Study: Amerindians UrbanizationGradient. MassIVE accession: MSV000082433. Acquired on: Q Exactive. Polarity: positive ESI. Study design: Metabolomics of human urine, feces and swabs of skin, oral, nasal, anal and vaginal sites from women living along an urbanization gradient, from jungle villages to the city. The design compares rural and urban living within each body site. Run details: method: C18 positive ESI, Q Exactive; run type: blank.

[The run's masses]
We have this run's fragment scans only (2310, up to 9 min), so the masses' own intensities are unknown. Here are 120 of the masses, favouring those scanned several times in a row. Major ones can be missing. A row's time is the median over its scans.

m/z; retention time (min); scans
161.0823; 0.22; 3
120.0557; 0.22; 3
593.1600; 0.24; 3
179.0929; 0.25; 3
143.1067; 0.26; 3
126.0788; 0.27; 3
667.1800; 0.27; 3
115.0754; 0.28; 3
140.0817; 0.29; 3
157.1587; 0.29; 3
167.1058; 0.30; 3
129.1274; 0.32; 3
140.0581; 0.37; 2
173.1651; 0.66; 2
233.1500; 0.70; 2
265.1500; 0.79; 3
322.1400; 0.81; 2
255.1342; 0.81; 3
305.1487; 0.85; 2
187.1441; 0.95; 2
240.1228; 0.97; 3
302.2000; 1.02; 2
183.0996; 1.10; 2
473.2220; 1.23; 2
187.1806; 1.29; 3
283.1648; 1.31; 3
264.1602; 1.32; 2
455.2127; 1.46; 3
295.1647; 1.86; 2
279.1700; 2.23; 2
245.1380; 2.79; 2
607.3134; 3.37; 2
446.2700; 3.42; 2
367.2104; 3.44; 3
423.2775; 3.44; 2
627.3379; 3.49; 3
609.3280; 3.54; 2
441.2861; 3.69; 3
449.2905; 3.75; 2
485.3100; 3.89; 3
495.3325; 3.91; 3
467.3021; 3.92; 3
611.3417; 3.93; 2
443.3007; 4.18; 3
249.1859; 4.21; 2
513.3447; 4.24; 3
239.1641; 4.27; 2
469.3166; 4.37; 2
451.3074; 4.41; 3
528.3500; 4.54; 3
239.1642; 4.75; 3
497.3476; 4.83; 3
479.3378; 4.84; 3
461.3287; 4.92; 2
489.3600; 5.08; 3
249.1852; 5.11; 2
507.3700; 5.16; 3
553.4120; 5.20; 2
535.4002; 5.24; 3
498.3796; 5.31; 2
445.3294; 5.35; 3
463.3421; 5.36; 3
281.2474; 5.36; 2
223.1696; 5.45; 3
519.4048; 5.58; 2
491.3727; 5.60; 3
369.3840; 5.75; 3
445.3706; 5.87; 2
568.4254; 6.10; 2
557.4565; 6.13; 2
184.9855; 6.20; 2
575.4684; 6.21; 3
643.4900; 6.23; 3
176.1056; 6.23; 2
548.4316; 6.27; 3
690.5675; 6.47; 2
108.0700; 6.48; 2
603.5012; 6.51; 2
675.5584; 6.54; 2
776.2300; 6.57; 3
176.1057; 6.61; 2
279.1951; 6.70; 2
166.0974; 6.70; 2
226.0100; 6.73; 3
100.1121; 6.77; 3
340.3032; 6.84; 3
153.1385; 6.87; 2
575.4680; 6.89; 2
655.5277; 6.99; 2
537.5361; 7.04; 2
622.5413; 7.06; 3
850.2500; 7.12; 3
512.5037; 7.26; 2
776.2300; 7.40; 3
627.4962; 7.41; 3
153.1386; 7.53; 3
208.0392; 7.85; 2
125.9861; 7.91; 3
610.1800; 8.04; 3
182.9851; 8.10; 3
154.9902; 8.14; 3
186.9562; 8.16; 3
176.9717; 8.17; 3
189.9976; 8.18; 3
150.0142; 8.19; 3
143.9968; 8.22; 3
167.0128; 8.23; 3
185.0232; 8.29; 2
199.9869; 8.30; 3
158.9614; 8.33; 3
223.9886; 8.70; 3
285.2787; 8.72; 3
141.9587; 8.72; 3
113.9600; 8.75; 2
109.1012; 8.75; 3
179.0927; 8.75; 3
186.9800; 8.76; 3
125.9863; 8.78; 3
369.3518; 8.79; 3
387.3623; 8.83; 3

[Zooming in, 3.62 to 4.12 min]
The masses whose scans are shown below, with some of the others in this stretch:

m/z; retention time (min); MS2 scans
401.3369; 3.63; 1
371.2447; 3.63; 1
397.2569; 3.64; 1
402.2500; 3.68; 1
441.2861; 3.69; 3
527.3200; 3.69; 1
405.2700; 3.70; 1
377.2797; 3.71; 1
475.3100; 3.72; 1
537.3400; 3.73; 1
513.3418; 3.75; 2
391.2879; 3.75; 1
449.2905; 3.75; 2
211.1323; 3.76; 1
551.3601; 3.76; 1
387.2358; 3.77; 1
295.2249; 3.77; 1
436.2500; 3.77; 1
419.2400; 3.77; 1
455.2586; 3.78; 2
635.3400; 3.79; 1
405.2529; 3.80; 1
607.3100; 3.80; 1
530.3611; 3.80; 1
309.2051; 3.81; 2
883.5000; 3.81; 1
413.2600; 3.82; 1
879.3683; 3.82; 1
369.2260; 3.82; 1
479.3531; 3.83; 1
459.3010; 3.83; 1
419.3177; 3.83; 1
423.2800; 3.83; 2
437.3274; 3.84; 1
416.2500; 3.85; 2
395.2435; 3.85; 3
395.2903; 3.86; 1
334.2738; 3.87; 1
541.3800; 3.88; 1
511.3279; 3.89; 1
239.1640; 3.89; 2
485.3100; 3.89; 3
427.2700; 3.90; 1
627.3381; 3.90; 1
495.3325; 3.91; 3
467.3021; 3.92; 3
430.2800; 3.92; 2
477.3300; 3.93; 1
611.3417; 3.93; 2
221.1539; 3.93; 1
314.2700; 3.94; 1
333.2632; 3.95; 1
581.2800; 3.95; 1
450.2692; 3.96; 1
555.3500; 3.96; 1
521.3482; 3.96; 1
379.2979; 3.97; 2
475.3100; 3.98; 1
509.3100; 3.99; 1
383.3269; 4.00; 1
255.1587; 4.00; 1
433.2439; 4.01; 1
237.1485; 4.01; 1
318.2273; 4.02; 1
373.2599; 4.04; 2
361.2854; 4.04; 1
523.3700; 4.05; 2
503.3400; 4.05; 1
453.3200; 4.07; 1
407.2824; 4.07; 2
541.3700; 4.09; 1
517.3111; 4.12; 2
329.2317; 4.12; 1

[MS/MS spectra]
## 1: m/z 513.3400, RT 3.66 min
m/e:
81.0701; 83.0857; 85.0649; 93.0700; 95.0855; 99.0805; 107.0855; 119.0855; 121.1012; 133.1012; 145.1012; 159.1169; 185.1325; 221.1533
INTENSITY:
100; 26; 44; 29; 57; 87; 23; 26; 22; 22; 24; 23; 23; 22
Likely formula C28H48O8 ([M+H]+, ion C28H49O8+). This scan alone may not settle the call. Estimated probability 0.70.
Peaks:
221.1533 C14H21O2+
185.1325 C14H17+
159.1169 C12H15+
145.1012 C11H13+
119.0855 C9H11+
107.0855 C8H11+
99.0805 C6H11O+
95.0855 C7H11+
93.0700 C7H9+
85.0649 C5H9O+
83.0857 C6H11+
81.0701 C6H9+

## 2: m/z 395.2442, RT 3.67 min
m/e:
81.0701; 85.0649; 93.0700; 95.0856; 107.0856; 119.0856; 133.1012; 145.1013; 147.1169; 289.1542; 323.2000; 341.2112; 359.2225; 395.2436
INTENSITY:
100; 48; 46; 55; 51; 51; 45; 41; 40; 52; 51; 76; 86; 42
Best ion formula, uncertain: C22H35O6+. This scan alone may not settle the call. Estimated probability 0.62.
Peaks:
395.2436 C22H35O6+ precursor
359.2225 C22H31O4+
341.2112 C22H29O3+
323.2000 C22H27O2+
147.1169 C11H15+
145.1013 C11H13+
119.0856 C9H11+
107.0856 C8H11+
95.0856 C7H11+
93.0700 C7H9+
85.0649 C5H9O+
81.0701 C6H9+

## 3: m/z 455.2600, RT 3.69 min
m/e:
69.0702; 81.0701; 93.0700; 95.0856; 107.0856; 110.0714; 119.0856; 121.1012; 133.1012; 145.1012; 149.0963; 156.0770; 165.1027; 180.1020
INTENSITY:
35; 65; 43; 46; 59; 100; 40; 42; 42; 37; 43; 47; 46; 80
[2M+Na]+ of C11H20O4; best candidate, uncertain: Undecanedioic acid, O=C(O)CCCCCCCCCC(=O)O. This ion alone may not settle the call. Estimated probability 0.60.
Peaks:
149.0963 C10H13O+
145.1012 C11H13+
119.0856 C9H11+
107.0856 C8H11+
95.0856 C7H11+
93.0700 C7H9+
81.0701 C6H9+
69.0702 C5H9+

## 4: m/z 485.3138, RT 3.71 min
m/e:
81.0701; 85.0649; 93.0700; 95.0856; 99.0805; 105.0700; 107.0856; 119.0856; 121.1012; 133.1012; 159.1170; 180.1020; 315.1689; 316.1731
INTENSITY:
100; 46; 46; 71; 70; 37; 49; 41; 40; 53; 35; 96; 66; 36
Likely formula C26H44O8 ([M+H]+, ion C26H45O8+). Estimated probability 0.86.
Peaks:
159.1170 C12H15+
119.0856 C9H11+
107.0856 C8H11+
105.0700 C8H9+
99.0805 C6H11O+
95.0856 C7H11+
93.0700 C7H9+
85.0649 C5H9O+
81.0701 C6H9+

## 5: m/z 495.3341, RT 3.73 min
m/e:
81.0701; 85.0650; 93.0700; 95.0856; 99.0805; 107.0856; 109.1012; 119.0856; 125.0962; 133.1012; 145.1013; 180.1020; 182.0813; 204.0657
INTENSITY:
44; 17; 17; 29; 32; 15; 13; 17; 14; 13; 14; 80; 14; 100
Composition C28H47O7+; not identified further. Estimated probability 0.99.
Peaks:
145.1013 C11H13+
125.0962 C8H13O+
119.0856 C9H11+
109.1012 C8H13+
107.0856 C8H11+
99.0805 C6H11O+
95.0856 C7H11+
93.0700 C7H9+
85.0650 C5H9O+
81.0701 C6H9+
Structure candidates for C28H46O7 [M+H]+, most likely first:
Pladienolide A, CCC(O)C(C)C1OC1CC(C)C=CC=C(C)C1OC(=O)CC(O)CCC(C)(O)C(O)C=CC1C (10%)
CCC(O)C(C)C1OC1CC(C)C=CC=CC1OC(=O)C(C)C(O)CCC(C)(O)C(O)C=CC1C (7%)
CCC(O)C(C)C1OC1CC(C)(O)C=CC=C(C)C1OC(=O)CC(O)CCC(C)(O)CC=CC1C (4%)
CCC(O)C(C)C1OC1CC(C)C=CC=C(C)C1OC(=O)CC(O)CCC(C)(O)CCC(=O)C1C (3%)
not listed (76%)

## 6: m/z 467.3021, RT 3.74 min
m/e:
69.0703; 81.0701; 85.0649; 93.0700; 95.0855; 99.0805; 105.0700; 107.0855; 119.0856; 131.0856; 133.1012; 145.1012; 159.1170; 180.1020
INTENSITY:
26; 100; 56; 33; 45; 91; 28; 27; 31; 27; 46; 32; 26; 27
Appears at about the same time as scan 4, and the two masses fit one molecule, C26H44O8, as [M+H]+ there and [M+H-H2O]+ here. So this ion is probably C26H43O7+.
Peaks:
159.1170 C12H15+
145.1012 C11H13+
131.0856 C10H11+
119.0856 C9H11+
107.0855 C8H11+
105.0700 C8H9+
99.0805 C6H11O+
95.0855 C7H11+
93.0700 C7H9+
85.0649 C5H9O+
81.0701 C6H9+
69.0703 C5H9+

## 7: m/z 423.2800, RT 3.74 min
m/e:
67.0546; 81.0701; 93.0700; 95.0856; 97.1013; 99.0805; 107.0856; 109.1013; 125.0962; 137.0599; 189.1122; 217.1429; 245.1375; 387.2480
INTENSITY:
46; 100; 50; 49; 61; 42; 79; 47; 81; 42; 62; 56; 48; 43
Low-mass fragments fit 109.1013 C8H13+, 107.0856 C8H11+, 97.1013 C7H13+, 95.0856 C7H11+, 93.0700 C7H9+, 81.0701 C6H9+, 67.0546 C5H7+. Tentative formulas, best first: C21H43O6S+ 0.17.

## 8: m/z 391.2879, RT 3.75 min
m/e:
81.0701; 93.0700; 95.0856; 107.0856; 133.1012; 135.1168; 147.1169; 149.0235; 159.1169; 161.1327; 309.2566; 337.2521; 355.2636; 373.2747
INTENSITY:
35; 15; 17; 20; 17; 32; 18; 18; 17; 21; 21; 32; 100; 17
Low-mass fragments fit 161.1327 C12H17+, 159.1169 C12H15+, 147.1169 C11H15+, 135.1168 C10H15+, 107.0856 C8H11+, 95.0856 C7H11+, 93.0700 C7H9+, 81.0701 C6H9+.

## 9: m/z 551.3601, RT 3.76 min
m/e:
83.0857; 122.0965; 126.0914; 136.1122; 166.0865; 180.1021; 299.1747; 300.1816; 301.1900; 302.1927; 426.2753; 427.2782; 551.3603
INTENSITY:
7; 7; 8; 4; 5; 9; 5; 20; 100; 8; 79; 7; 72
Best ion formula, uncertain: C32H47N4O4+. Estimated probability 0.50.
Peaks:
551.3603 C32H47N4O4+ precursor
426.2753 C25H36N3O3+
301.1900 C18H25N2O2+
300.1816 C18H24N2O2+•
299.1747 C18H23N2O2+
180.1021 C10H14NO2+
166.0865 C9H12NO2+
136.1122 C9H14N+
126.0914 C7H12NO+
122.0965 C8H12N+
83.0857 C6H11+

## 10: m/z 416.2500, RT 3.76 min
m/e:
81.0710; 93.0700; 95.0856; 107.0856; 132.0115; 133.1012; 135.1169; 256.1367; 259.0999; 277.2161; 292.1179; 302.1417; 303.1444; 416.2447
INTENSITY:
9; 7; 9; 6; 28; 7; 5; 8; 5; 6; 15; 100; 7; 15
Low-mass fragments fit 135.1169 C10H15+, 107.0856 C8H11+, 95.0856 C7H11+, 93.0700 C7H9+.

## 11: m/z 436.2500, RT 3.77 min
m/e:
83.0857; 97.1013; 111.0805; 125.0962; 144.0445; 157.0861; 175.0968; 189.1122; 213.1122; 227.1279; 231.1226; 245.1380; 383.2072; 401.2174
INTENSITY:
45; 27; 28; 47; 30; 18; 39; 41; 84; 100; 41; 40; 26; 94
Low-mass fragments fit 97.1013 C7H13+, 83.0857 C6H11+.

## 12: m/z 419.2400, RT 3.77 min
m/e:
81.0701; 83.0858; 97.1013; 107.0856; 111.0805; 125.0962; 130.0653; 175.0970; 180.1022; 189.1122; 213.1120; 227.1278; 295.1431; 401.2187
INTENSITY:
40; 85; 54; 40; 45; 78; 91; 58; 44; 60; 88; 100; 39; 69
Low-mass fragments fit 130.0653 C9H8N+, 107.0856 C8H11+, 97.1013 C7H13+, 83.0858 C6H11+, 81.0701 C6H9+. Commonly read as 130.0653 (indole methylene), though other structures fit.

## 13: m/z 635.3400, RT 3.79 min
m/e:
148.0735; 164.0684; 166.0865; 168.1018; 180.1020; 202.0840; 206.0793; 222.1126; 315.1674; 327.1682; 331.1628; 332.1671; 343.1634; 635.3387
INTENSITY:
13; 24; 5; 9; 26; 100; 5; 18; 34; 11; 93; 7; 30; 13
Likely formula C33H48N4O7 ([M+Na]+, ion C33H48N4NaO7+). Estimated probability 0.82. Class: Tetrapyrroles and derivatives.
Peaks:
635.3387 C33H48N4NaO7+ precursor
222.1126 C12H16NO3+
206.0793 C9H13NNaO3+
202.0840 C10H13NNaO2+
180.1020 C10H14NO2+
168.1018 C9H14NO2+
166.0865 C9H12NO2+
164.0684 C7H11NNaO2+
148.0735 C7H11NNaO+

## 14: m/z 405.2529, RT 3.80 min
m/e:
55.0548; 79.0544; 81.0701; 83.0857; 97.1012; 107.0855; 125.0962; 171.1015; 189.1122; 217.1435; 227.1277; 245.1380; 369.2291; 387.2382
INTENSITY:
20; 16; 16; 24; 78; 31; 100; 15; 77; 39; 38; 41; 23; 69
Low-mass fragments fit 107.0855 C8H11+, 97.1012 C7H13+, 83.0857 C6H11+, 81.0701 C6H9+, 79.0544 C6H7+, 55.0548 C4H7+.

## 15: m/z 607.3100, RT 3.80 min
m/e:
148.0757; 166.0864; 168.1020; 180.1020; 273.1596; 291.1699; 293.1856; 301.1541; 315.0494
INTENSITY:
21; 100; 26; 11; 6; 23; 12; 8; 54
Best ion formula, uncertain: C33H43N4O7+. Estimated probability 0.83.
Peaks:
315.0494 C16H11O7+
301.1541 C17H21N2O3+
293.1856 C16H25N2O3+
291.1699 C16H23N2O3+
273.1596 C16H21N2O2+
180.1020 C10H14NO2+
168.1020 C9H14NO2+
166.0864 C9H12NO2+
148.0757 C9H10NO+

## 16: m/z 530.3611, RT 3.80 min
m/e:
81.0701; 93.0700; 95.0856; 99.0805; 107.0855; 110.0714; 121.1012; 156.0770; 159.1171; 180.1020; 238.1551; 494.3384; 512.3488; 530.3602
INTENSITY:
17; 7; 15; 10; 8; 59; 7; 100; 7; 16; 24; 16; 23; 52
Best ion formula, uncertain: C30H48N3O5+. This scan alone may not settle the call. Estimated probability 0.73.
Peaks:
530.3602 C30H48N3O5+ precursor
512.3488 C30H46N3O4+
494.3384 C30H44N3O3+
238.1551 C12H20N3O2+
180.1020 C10H14NO2+
159.1171 C12H15+
156.0770 C6H10N3O2+
110.0714 C5H8N3+
107.0855 C8H11+
99.0805 C6H11O+
95.0856 C7H11+
93.0700 C7H9+
81.0701 C6H9+

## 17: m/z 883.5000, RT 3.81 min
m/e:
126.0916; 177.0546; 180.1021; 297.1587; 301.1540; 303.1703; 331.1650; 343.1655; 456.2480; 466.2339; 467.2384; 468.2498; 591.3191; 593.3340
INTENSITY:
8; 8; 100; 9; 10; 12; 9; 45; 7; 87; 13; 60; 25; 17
Not annotated.

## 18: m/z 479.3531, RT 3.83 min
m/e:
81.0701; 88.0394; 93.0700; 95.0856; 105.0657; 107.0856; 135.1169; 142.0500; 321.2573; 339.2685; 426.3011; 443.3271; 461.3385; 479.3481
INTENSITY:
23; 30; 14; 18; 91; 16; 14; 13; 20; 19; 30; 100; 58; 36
Low-mass fragments fit 142.0500 C6H8NO3+, 135.1169 C10H15+, 107.0856 C8H11+, 105.0657 C3H9N2O2+, 95.0856 C7H11+, 93.0700 C7H9+, 88.0394 C3H6NO2+, 81.0701 C6H9+.

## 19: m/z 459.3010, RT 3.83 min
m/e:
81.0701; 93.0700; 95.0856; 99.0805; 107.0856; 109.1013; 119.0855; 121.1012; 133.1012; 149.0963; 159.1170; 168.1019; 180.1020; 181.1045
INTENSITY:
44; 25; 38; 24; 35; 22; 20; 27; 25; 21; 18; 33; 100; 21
Low-mass fragments fit 159.1170 C12H15+, 119.0855 C9H11+, 109.1013 C8H13+, 107.0856 C8H11+, 95.0856 C7H11+, 93.0700 C7H9+, 81.0701 C6H9+. Tentative formulas, best first: C30H39N2O2+ 0.24.

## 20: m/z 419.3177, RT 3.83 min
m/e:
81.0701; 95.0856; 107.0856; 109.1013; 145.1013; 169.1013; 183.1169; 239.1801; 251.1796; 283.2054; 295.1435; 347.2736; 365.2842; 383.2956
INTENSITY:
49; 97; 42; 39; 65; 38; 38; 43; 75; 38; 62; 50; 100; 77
Composition C26H43O4+; not identified further. Estimated probability 0.98.
Peaks:
383.2956 C26H39O2+
365.2842 C26H37O+
347.2736 C26H35+
183.1169 C14H15+
169.1013 C13H13+
145.1013 C11H13+
109.1013 C8H13+
107.0856 C8H11+
95.0856 C7H11+
81.0701 C6H9+

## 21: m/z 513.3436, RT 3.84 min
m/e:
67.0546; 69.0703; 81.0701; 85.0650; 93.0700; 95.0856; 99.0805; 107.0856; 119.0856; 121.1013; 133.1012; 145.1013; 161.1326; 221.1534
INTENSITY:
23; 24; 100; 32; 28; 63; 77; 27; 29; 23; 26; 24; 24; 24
Likely formula C28H48O8 ([M+H]+, ion C28H49O8+). Estimated probability 0.77.
Peaks:
221.1534 C14H21O2+
161.1326 C12H17+
145.1013 C11H13+
119.0856 C9H11+
107.0856 C8H11+
99.0805 C6H11O+
95.0856 C7H11+
93.0700 C7H9+
85.0650 C5H9O+
81.0701 C6H9+
69.0703 C5H9+
67.0546 C5H7+

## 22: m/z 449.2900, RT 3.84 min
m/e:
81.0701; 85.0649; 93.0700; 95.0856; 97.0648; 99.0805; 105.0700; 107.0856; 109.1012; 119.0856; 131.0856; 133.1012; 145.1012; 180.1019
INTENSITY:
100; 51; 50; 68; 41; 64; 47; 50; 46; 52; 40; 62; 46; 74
Composition C26H41O6+; not identified further. Estimated probability 1.00.
Peaks:
145.1012 C11H13+
131.0856 C10H11+
119.0856 C9H11+
109.1012 C8H13+
107.0856 C8H11+
105.0700 C8H9+
99.0805 C6H11O+
97.0648 C6H9O+
95.0856 C7H11+
93.0700 C7H9+
85.0649 C5H9O+
81.0701 C6H9+

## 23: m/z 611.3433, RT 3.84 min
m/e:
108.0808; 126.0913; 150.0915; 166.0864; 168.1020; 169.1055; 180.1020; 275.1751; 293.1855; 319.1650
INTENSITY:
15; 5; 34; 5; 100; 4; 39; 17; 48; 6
Best ion formula, uncertain: C33H47N4O7+. Estimated probability 0.85. Class: Tetrapyrroles and derivatives.
Peaks:
319.1650 C17H23N2O4+
293.1855 C16H25N2O3+
275.1751 C16H23N2O2+
180.1020 C10H14NO2+
168.1020 C9H14NO2+
166.0864 C9H12NO2+
150.0915 C9H12NO+
126.0913 C7H12NO+
108.0808 C7H10N+

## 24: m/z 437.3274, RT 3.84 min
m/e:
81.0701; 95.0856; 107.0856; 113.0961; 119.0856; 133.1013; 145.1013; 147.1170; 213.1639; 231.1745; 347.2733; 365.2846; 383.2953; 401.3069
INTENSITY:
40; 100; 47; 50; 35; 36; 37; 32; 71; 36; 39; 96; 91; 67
Likely formula C26H44O5 ([M+H]+, ion C26H45O5+). Estimated probability 0.77. Class: Steroids and steroid derivatives.
Peaks:
401.3069 C26H41O3+
383.2953 C26H39O2+
365.2846 C26H37O+
347.2733 C26H35+
231.1745 C16H23O+
213.1639 C16H21+
147.1170 C11H15+
145.1013 C11H13+
119.0856 C9H11+
113.0961 C7H13O+
107.0856 C8H11+
95.0856 C7H11+
81.0701 C6H9+

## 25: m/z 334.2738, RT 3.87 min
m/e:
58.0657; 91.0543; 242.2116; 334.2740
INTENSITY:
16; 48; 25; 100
Likely formula C21H36NO2 ([M]+, ion C21H36NO2+). Estimated probability 0.93. Class: Benzene and substituted derivatives.
Peaks:
334.2740 C21H36NO2+ precursor
242.2116 C14H28NO2+
91.0543 C7H7+
58.0657 C3H8N+
Structure candidates for C21H36NO2 [M]+, most likely first:
C[N+](C)(CCCCCCCCCCCC(=O)O)Cc1ccccc1 (in silico) (22%)
not listed (78%)

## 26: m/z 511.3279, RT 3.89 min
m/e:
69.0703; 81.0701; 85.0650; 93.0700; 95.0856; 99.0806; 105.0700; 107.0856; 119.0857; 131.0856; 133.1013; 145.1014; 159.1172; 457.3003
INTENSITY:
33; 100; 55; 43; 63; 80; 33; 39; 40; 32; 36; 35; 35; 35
Likely formula C28H46O8 ([M+H]+, ion C28H47O8+). Estimated probability 0.75.
Peaks:
159.1172 C12H15+
145.1014 C11H13+
131.0856 C10H11+
119.0857 C9H11+
107.0856 C8H11+
105.0700 C8H9+
99.0806 C6H11O+
95.0856 C7H11+
93.0700 C7H9+
85.0650 C5H9O+
81.0701 C6H9+
69.0703 C5H9+

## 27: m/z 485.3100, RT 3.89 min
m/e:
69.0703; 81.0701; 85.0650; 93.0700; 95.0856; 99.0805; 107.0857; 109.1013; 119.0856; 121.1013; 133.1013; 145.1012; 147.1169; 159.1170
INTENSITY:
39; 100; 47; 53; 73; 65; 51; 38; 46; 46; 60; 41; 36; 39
Likely formula C26H44O8 ([M+H]+, ion C26H45O8+). Estimated probability 0.87.
Peaks:
159.1170 C12H15+
147.1169 C11H15+
145.1012 C11H13+
119.0856 C9H11+
109.1013 C8H13+
107.0857 C8H11+
99.0805 C6H11O+
95.0856 C7H11+
93.0700 C7H9+
85.0650 C5H9O+
81.0701 C6H9+
69.0703 C5H9+

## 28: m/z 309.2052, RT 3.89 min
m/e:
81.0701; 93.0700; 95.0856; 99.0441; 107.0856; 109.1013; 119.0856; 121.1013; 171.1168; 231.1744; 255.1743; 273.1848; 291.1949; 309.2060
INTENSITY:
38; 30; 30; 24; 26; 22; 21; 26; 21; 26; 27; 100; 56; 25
Composition C18H29O4+; not identified further. Estimated probability 1.00.
Peaks:
309.2060 C18H29O4+ precursor
291.1949 C18H27O3+
273.1848 C18H25O2+
255.1743 C18H23O+
231.1744 C16H23O+
119.0856 C9H11+
109.1013 C8H13+
107.0856 C8H11+
99.0441 C5H7O2+
95.0856 C7H11+
93.0700 C7H9+
81.0701 C6H9+

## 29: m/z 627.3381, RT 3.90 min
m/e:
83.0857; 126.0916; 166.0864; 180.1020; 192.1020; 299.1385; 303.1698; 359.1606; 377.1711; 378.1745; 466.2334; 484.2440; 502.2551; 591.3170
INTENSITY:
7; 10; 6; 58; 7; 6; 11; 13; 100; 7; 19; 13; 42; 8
Likely formula C33H46N4O8 ([M+H]+, ion C33H47N4O8+). Estimated probability 0.90.
Peaks:
591.3170 C33H43N4O6+
502.2551 C26H36N3O7+
484.2440 C26H34N3O6+
466.2334 C26H32N3O5+
377.1711 C19H25N2O6+
359.1606 C19H23N2O5+
303.1698 C17H23N2O3+
299.1385 C17H19N2O3+
192.1020 C11H14NO2+
180.1020 C10H14NO2+
166.0864 C9H12NO2+
126.0916 C7H12NO+
83.0857 C6H11+

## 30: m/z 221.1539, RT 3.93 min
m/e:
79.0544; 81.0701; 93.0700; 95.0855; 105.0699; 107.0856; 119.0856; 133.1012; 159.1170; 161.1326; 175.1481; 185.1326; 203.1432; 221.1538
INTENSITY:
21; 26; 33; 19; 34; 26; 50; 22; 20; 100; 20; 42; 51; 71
Composition C14H21O2+; not identified further. Estimated probability 1.00.
Peaks:
221.1538 C14H21O2+ precursor
203.1432 C14H19O+
185.1326 C14H17+
175.1481 C13H19+
161.1326 C12H17+
159.1170 C12H15+
119.0856 C9H11+
107.0856 C8H11+
105.0699 C8H9+
95.0855 C7H11+
93.0700 C7H9+
81.0701 C6H9+
79.0544 C6H7+

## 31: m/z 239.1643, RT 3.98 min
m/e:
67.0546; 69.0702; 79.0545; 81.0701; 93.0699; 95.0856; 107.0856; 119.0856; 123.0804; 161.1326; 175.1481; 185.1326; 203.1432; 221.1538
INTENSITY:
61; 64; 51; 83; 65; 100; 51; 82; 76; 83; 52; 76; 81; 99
Composition C14H23O3+; not identified further. Estimated probability 0.99.
Peaks:
221.1538 C14H21O2+
203.1432 C14H19O+
185.1326 C14H17+
175.1481 C13H19+
161.1326 C12H17+
123.0804 C8H11O+
119.0856 C9H11+
107.0856 C8H11+
95.0856 C7H11+
93.0699 C7H9+
81.0701 C6H9+
79.0545 C6H7+
69.0702 C5H9+
67.0546 C5H7+

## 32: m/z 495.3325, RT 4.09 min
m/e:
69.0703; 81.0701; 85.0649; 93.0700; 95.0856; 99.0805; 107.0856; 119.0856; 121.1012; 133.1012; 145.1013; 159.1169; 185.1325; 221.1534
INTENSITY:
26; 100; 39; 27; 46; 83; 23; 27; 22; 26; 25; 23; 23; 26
Composition C28H47O7+; not identified further. Estimated probability 0.99.
Peaks:
221.1534 C14H21O2+
185.1325 C14H17+
159.1169 C12H15+
145.1013 C11H13+
119.0856 C9H11+
107.0856 C8H11+
99.0805 C6H11O+
95.0856 C7H11+
93.0700 C7H9+
85.0649 C5H9O+
81.0701 C6H9+
69.0703 C5H9+
Structure candidates for C28H46O7 [M+H]+, most likely first:
Pladienolide A, CCC(O)C(C)C1OC1CC(C)C=CC=C(C)C1OC(=O)CC(O)CCC(C)(O)C(O)C=CC1C (10%)
CCC(O)C(C)C1OC1CC(C)C=CC=CC1OC(=O)C(C)C(O)CCC(C)(O)C(O)C=CC1C (7%)
CCC(O)C(C)C1OC1CC(C)(O)C=CC=C(C)C1OC(=O)CC(O)CCC(C)(O)CC=CC1C (4%)
CCC(O)C(C)C1OC1CC(C)C=CC=C(C)C1OC(=O)CC(O)CCC(C)(O)CCC(=O)C1C (3%)
not listed (76%)

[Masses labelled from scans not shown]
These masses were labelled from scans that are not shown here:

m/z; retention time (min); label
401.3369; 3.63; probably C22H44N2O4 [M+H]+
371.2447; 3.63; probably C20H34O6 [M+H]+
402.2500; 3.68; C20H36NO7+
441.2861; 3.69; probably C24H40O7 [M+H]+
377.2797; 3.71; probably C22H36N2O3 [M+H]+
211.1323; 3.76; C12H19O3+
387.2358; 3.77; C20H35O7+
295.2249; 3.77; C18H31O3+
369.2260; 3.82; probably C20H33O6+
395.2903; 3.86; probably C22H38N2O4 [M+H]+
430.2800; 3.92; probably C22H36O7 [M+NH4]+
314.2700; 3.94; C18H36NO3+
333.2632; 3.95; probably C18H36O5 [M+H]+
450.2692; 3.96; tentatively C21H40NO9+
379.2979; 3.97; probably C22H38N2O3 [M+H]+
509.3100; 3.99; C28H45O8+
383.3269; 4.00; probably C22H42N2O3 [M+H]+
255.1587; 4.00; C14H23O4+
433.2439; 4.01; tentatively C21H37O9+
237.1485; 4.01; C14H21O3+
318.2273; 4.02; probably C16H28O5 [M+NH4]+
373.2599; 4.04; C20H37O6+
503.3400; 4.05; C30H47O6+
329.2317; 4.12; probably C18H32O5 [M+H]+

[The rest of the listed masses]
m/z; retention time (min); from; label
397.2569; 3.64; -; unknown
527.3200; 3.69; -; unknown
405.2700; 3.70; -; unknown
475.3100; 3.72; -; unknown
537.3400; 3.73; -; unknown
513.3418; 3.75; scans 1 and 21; probably C28H48O8 [M+H]+
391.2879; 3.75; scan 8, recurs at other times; unknown (perhaps background, or a peak's tail)
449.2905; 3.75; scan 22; C26H41O6+
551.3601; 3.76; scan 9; tentatively C32H47N4O4+
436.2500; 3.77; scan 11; unknown
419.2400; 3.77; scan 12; unknown
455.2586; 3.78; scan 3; tentatively Undecanedioic acid, C11H20O4 [2M+Na]+
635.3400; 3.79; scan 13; probably C33H48N4O7 [M+Na]+
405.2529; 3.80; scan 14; unknown
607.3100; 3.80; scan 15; tentatively C33H43N4O7+
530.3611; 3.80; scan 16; tentatively C30H48N3O5+
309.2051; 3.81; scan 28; C18H29O4+
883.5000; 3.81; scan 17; unknown
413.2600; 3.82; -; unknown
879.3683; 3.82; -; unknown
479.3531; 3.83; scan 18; unknown
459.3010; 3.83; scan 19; unknown
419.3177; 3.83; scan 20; C26H43O4+
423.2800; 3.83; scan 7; unknown
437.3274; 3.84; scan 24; probably C26H44O5 [M+H]+
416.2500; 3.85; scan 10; unknown
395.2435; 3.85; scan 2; tentatively C22H35O6+
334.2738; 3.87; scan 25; probably C21H36NO2 [M]+
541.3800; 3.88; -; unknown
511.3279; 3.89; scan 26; probably C28H46O8 [M+H]+
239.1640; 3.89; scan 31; C14H23O3+
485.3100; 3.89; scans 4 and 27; probably C26H44O8 [M+H]+
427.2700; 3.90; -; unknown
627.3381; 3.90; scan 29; probably C33H46N4O8 [M+H]+
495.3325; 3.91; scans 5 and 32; C28H47O7+
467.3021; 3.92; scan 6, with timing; probably [M+H-H2O]+ of the molecule that gives 485.3100 (C26H44O8)
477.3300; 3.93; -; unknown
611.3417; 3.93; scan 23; tentatively C33H47N4O7+
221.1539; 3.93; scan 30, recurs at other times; C14H21O2+ (perhaps background, or a peak's tail)
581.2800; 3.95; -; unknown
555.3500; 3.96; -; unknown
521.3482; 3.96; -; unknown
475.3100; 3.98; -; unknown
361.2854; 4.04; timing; probably [M+H-H2O]+ of the molecule that gives 379.2979 (C22H38N2O3)
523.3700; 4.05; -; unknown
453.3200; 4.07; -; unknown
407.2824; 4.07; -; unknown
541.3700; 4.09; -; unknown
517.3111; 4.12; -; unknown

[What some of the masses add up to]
- At 3.89 min, 2 masses probably come from one molecule, C26H44O8: 485.3100 [M+H]+ and 467.3021 [M+H-H2O]+.
- At 3.97 min, 2 masses probably come from one molecule, C22H38N2O3: 379.2979 [M+H]+ and 361.2854 [M+H-H2O]+.